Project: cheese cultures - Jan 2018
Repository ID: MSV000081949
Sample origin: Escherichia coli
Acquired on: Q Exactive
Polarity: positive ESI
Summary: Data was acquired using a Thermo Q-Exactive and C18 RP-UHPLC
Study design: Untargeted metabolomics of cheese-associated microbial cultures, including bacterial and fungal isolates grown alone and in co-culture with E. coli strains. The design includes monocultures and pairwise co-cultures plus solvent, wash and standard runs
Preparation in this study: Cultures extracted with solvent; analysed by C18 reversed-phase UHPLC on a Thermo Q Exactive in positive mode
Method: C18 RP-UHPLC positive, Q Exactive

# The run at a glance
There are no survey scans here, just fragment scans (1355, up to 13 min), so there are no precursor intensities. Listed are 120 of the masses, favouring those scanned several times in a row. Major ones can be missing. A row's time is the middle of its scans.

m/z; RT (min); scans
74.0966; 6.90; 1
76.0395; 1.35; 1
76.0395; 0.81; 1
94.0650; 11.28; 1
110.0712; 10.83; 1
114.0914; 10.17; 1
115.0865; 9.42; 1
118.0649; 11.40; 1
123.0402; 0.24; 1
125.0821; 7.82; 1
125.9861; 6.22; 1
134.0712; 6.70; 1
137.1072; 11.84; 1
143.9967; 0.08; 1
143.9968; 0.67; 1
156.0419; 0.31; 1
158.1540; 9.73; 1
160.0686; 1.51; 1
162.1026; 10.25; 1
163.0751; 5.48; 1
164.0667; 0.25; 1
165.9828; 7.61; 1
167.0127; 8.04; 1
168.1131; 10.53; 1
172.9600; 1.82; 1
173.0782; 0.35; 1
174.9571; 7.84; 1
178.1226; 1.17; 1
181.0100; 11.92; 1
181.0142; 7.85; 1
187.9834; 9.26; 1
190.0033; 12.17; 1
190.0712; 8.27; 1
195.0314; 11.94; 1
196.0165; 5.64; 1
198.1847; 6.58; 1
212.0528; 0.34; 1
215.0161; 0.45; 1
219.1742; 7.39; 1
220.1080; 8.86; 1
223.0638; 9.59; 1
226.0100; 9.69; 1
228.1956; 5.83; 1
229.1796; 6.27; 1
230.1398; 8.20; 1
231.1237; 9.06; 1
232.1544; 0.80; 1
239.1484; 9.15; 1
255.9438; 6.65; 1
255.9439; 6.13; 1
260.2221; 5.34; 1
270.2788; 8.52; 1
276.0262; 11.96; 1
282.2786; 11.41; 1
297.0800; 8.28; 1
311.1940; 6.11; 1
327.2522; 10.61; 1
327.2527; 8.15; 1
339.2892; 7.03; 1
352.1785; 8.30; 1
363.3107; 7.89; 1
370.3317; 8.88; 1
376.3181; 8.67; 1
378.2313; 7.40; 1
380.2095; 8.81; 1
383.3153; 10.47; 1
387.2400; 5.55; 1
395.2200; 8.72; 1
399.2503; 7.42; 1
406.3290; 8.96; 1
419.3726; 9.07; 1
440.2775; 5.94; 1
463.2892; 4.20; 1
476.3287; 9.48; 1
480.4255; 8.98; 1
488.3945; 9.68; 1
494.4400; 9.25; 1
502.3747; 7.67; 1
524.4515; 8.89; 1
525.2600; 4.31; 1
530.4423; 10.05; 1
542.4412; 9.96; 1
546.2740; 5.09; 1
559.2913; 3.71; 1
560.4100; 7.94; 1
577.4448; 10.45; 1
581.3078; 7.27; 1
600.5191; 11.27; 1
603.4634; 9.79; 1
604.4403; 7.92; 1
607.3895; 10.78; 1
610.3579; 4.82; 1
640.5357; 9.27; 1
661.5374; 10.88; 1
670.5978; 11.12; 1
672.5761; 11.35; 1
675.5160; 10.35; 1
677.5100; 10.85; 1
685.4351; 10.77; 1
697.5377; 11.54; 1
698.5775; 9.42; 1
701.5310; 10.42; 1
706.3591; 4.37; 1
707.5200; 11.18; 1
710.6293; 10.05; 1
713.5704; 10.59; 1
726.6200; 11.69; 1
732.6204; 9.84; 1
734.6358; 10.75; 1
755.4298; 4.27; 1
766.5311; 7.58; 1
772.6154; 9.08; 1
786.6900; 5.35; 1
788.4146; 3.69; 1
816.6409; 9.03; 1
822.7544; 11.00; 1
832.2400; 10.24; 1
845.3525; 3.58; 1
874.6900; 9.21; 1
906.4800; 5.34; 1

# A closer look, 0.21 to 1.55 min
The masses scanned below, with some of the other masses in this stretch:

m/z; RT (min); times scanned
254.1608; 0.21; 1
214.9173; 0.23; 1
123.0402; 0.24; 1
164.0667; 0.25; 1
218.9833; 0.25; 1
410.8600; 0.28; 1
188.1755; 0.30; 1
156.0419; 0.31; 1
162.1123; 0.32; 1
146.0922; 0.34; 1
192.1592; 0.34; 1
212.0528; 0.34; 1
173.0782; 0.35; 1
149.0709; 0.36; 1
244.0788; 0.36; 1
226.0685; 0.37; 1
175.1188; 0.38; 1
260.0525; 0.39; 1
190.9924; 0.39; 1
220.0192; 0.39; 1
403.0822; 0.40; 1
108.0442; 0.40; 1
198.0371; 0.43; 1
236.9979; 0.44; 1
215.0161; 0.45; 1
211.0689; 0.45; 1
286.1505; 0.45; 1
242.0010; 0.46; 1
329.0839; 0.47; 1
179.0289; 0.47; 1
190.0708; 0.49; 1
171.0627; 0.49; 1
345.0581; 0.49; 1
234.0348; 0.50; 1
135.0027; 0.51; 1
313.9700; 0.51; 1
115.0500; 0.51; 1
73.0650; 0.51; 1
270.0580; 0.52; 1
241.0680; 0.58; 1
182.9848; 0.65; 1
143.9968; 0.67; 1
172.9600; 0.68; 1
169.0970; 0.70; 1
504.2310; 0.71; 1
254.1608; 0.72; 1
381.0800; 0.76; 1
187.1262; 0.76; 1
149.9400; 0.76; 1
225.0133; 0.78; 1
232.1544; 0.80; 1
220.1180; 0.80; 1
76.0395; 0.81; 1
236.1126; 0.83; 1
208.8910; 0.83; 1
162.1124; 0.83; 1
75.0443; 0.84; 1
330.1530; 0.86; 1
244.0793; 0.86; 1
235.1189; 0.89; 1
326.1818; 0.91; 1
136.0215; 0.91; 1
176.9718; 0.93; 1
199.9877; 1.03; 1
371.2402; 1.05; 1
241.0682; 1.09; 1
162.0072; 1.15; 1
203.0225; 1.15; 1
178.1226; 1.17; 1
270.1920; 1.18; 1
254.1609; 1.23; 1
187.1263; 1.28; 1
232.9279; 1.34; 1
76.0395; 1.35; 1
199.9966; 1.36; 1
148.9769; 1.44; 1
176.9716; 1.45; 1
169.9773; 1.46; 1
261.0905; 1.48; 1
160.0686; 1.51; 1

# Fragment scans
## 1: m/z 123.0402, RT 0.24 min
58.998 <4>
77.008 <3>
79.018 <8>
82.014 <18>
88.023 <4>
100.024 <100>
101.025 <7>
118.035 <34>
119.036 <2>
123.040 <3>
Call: Probably not a sample metabolite as such: magnesium adduct ion, MgC4H7N2O+. Confidence 0.89.

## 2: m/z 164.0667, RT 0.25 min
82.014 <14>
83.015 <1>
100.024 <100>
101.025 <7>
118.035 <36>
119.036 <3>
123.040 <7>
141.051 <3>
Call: Probably not a sample metabolite as such: magnesium adduct ion, MgC6H10N3O+. Confidence 0.56.

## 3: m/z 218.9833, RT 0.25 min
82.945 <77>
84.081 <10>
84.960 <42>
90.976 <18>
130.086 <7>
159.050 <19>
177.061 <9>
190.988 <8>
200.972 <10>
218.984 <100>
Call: Ion formula probably C7H4N2NaO3S+. This spectrum alone may not be enough to confirm it.

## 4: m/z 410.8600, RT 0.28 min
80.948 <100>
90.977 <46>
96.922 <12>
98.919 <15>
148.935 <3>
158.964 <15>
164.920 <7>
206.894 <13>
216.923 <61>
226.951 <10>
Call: Reads as inorganic or metal-containing ion. Confidence 0.80.

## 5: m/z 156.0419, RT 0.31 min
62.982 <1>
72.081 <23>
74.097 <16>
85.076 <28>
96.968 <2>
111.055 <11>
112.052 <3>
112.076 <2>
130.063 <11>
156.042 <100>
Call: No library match. No confident formula. Precursor loses CO2 to 112.052. Fragments with one fitting formula: 72.081 C4H10N+.

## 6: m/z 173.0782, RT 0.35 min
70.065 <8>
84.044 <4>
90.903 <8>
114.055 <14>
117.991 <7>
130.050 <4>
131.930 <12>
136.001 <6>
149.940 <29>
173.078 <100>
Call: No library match. No confident formula. Fragments with one fitting formula: 130.050 C5H8NO3+, 114.055 C5H8NO2+, 70.065 C4H8N+.

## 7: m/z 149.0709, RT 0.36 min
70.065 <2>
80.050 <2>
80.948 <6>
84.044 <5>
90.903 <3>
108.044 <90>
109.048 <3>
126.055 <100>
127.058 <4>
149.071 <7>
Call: The ion is C8H9N2O+. Much of the strong signal is not assigned to this ion.

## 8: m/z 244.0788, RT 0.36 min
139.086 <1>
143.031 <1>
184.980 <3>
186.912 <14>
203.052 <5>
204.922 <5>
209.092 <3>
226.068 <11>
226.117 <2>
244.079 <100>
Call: C8H15NNaO6+; most likely C8H15NO6 as [M+Na]+. No structure assigned.

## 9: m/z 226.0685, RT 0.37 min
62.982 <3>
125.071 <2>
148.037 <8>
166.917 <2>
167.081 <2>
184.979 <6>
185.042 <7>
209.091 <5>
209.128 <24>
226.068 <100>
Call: The ion is C8H13NNaO5+. This ion alone may not settle the call.

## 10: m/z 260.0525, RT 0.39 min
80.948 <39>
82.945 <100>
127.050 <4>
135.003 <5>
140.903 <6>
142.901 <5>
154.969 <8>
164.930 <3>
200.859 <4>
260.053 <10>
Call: Comes out with scan 8, and the two masses fit one molecule, C8H15NO6, as [M+Na]+ there and [M+K]+ here. Going by this scan only: Reads as inorganic or metal-containing ion. Confidence 0.80.

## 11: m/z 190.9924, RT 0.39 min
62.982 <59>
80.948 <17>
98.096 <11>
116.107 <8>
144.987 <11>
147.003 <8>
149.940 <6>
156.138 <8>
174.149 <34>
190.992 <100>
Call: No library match. No confident formula. Precursor loses CO2 to 147.003, CH2O2 to 144.987.

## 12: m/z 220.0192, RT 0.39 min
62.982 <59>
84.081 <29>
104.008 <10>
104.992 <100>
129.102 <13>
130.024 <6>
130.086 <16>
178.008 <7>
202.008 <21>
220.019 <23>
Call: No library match. No confident formula. Precursor loses H2O to 202.008.

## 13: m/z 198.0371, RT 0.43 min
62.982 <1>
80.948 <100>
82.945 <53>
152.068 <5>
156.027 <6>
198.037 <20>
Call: Reads as inorganic or metal-containing ion. Confidence 0.80.

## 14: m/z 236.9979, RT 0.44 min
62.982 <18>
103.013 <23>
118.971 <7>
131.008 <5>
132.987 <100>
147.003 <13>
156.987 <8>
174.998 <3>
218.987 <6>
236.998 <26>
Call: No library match. Formula candidates: C7H10O5PS+, score 0.11.

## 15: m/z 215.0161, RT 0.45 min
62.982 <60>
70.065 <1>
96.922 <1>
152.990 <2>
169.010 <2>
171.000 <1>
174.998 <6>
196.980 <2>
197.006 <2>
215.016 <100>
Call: Ion formula probably C6H8NaO7+. This spectrum alone may not be enough to confirm it.

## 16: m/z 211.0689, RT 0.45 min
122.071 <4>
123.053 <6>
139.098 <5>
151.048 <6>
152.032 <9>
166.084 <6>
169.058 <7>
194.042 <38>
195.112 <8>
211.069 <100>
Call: [M+Na]+ of C7H12N2O4, probably Aceglutamide, CC(=O)NC(CCC(N)=O)C(=O)O. Confidence 0.86. Class: Carboxylic acids and derivatives.
Assigned peaks:
  m/z 123.053 C4H8N2NaO+
  m/z 151.048 C5H8N2NaO2+
  m/z 152.032 C5H7NNaO3+
  m/z 169.058 C5H10N2NaO3+
  m/z 194.042 C7H9NNaO4+
  m/z 211.069 C7H12N2NaO4+ precursor
Ranked candidates for C7H12N2O4 [M+Na]+:
  Aceglutamide, CC(=O)NC(CCC(N)=O)C(=O)O, p=0.86
  not listed, p=0.14

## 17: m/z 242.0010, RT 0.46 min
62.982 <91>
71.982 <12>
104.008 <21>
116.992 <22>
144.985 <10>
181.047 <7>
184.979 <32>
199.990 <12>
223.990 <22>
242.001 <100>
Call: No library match. No confident formula. Precursor loses H2O to 223.990, C2H2O to 199.990.

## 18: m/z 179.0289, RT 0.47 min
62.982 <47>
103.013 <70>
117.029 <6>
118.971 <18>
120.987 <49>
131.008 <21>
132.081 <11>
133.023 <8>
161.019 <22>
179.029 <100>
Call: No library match. No confident formula. Precursor loses H2O to 161.019, CH2O2 to 133.023.

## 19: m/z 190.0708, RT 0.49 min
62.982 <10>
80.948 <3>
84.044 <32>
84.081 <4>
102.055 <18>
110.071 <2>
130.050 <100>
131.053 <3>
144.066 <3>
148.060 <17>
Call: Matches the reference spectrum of N-acetyl-dl-glutamic acid. Formula C7H11NO5, ion [M+H]+, structure CC(O)=NC(CCC(=O)O)C(=O)O.
Assigned peaks:
  m/z 84.044 C4H6NO+
  m/z 102.055 C4H8NO2+
  m/z 130.050 C5H8NO3+
  m/z 144.066 C6H10NO3+
  m/z 148.060 C5H10NO4+

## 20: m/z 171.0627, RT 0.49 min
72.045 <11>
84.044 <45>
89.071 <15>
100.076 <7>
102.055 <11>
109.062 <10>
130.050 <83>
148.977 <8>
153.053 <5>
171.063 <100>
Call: Ion formula probably C6H12NaO4+. This spectrum alone may not be enough to confirm it. Much of the strong signal is not assigned to this ion.

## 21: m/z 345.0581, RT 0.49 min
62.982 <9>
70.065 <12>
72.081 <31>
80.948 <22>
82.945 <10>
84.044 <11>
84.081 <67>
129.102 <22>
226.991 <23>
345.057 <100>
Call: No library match. No confident formula. Fragments with one fitting formula: 129.102 C6H13N2O+, 84.081 C5H10N+, 84.044 C4H6NO+, 72.081 C4H10N+, 70.065 C4H8N+.

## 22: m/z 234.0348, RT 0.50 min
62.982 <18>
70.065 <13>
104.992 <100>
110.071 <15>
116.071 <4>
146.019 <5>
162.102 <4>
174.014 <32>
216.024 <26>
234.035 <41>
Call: Elutes with scan 19, and together they fit one molecule, C7H11NO5, as [M+H]+ there and [M+2Na-H]+ here. Going by this scan only: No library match. Formula candidates: C8H13NO3PS+, score 0.17. Precursor loses H2O to 216.024, C2H4O2 to 174.014, C5H7NO3 to 104.992.

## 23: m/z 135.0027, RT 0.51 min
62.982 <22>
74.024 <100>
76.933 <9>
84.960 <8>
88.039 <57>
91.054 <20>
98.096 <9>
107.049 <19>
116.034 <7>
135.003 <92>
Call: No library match. No confident formula.

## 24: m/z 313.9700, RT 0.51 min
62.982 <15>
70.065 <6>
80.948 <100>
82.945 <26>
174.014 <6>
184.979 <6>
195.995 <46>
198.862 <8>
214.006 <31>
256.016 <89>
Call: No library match. No confident formula. Fragments with one fitting formula: 70.065 C4H8N+.

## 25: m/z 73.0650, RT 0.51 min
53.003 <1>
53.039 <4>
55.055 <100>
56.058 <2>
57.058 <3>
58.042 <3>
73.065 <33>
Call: Ion formula probably C4H9O+. Confidence 0.83.
Assigned peaks:
  m/z 55.055 C4H7+
  m/z 73.065 C4H9O+ precursor
Ranked candidates for C4H8O [M+H]+:
  2-methylpropanal, CC(C)C=O, p=0.18
  Butanone, CCC(C)=O, p=0.14
  Butanal, CCCC=O, p=0.06
  not listed, p=0.62

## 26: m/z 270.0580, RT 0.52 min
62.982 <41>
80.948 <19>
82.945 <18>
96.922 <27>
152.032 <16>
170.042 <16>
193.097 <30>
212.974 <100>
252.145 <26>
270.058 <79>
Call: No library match. No confident formula.

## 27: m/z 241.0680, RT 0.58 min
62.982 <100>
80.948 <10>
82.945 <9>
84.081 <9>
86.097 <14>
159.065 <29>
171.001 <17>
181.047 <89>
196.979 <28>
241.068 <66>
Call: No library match. No confident formula. Precursor loses C2H4O2 to 181.047.

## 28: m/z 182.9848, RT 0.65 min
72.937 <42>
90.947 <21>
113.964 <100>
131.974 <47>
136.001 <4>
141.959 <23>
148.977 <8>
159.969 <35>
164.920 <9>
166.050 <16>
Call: Reads as inorganic or metal-containing ion. Confidence 0.80.

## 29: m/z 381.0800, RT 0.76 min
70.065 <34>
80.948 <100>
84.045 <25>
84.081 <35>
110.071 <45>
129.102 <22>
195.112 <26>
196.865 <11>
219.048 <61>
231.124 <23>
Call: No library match. No confident formula. Fragments with one fitting formula: 129.102 C6H13N2O+, 110.071 C5H8N3+, 84.081 C5H10N+, 84.045 C4H6NO+, 70.065 C4H8N+.

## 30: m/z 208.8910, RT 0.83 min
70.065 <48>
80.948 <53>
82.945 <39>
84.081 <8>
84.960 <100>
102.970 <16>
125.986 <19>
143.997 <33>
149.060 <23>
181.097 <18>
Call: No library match. No confident formula.

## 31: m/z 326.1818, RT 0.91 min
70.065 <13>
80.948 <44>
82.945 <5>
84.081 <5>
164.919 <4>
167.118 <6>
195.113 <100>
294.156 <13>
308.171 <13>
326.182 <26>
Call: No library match. No confident formula. Precursor loses H2O to 308.171, CH4O to 294.156. Fragments with one fitting formula: 84.081 C5H10N+, 70.065 C4H8N+.

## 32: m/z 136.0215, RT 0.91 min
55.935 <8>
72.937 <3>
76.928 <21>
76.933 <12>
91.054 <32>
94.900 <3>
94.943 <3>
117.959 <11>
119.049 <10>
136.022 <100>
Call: Reads as inorganic or metal-containing ion. Confidence 0.80.

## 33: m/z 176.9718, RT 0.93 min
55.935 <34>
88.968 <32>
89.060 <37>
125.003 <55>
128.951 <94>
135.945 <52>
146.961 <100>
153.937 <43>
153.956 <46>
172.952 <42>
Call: Reads as inorganic or metal-containing ion. Confidence 0.80.

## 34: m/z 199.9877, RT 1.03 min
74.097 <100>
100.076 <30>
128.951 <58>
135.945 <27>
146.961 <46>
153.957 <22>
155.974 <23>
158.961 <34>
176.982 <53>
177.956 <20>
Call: Reads as inorganic or metal-containing ion. Confidence 0.80.

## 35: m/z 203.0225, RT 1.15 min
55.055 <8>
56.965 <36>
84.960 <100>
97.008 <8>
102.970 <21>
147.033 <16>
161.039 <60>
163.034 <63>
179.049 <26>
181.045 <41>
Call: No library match. No confident formula. Precursor loses C6H10O4 to 56.965. Fragments with one fitting formula: 55.055 C4H7+.

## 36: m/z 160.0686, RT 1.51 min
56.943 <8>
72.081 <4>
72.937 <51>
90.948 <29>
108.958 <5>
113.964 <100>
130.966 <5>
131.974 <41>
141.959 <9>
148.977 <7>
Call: Reads as inorganic or metal-containing ion. Confidence 0.80.

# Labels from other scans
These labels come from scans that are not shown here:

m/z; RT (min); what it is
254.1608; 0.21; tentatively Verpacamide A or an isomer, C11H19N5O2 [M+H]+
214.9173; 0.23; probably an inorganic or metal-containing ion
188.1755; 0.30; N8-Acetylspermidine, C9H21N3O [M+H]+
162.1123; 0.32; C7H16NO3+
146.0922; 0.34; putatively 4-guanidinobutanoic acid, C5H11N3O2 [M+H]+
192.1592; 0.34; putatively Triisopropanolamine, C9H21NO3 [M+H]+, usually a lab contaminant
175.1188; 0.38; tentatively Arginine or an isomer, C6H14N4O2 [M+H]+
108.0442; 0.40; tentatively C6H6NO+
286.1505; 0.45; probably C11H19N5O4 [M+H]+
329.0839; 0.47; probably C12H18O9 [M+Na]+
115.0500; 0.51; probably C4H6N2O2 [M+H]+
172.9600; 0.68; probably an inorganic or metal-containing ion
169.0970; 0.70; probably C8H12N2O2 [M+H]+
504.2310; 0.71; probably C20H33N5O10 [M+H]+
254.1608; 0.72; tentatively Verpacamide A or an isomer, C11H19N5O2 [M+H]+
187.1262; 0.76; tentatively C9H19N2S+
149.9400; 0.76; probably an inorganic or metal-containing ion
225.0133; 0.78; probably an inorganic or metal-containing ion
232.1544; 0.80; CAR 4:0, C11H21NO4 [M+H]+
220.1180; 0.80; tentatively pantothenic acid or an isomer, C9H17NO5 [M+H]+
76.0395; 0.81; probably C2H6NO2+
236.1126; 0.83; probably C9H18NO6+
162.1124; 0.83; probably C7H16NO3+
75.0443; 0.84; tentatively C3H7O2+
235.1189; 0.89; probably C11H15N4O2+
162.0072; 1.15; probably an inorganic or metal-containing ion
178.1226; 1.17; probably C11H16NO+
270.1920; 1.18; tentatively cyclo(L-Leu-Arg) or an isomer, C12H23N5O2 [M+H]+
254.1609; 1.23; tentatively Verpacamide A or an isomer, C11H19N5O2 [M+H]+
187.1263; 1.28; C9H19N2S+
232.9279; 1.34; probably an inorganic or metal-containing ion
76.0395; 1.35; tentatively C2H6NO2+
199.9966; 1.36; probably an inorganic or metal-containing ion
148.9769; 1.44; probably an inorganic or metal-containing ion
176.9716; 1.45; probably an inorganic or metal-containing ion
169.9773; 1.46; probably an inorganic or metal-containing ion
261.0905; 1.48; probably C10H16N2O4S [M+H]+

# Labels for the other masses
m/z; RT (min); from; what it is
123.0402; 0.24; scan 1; probably a magnesium adduct ion
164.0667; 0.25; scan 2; probably a magnesium adduct ion
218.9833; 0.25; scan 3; tentatively C7H4N2NaO3S+
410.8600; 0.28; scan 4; probably an inorganic or metal-containing ion
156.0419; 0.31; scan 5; unknown
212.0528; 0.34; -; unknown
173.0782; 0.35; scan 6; unknown
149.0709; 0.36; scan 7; probably C8H9N2O+ (the spectrum may be mixed)
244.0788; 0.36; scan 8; probably C8H15NO6 [M+Na]+
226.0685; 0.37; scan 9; probably C8H13NNaO5+
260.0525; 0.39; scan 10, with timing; probably [M+K]+ of the molecule that gives 244.0788 (C8H15NO6)
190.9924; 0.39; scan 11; unknown
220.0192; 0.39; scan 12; unknown
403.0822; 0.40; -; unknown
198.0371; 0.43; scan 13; probably an inorganic or metal-containing ion
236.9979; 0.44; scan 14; unknown
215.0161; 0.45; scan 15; tentatively C6H8NaO7+
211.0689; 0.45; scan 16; likely Aceglutamide, C7H12N2O4 [M+Na]+
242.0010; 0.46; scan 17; unknown
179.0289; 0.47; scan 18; unknown
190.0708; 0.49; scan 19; putatively N-acetyl-dl-glutamic acid, C7H11NO5 [M+H]+
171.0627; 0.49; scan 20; tentatively C6H12NaO4+ (the spectrum may be mixed)
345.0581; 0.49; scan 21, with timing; probably [M+K]+ of the molecule that gives 329.0839 (C12H18O9)
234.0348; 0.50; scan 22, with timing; probably [M+2Na-H]+ of the molecule that gives 190.0708 (putatively N-acetyl-dl-glutamic acid)
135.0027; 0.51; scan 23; unknown
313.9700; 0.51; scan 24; unknown
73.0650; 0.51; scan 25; tentatively C4H9O+
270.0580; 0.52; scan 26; unknown
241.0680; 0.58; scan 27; unknown
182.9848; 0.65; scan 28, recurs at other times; probably an inorganic or metal-containing ion (perhaps background, or a peak's tail)
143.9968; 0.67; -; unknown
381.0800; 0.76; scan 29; unknown
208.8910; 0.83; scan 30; unknown
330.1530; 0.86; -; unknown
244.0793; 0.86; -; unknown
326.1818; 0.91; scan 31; unknown
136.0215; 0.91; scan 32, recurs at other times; probably an inorganic or metal-containing ion (perhaps background, or a peak's tail)
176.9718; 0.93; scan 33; probably an inorganic or metal-containing ion
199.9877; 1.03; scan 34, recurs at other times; probably an inorganic or metal-containing ion (perhaps background, or a peak's tail)
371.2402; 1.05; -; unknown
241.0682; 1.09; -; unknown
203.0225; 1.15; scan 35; unknown
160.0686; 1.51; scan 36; probably an inorganic or metal-containing ion

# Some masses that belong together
- At 0.36 min, 2 masses probably come from one molecule, C8H15NO6: 244.0788 [M+Na]+ and 260.0525 [M+K]+.
- At 0.47 min, 2 masses probably come from one molecule, C12H18O9: 329.0839 [M+Na]+ and 345.0581 [M+K]+.
- At 0.49 min, 2 masses probably come from one molecule, putatively N-acetyl-dl-glutamic acid (C7H11NO5): 190.0708 [M+H]+ and 234.0348 [M+2Na-H]+.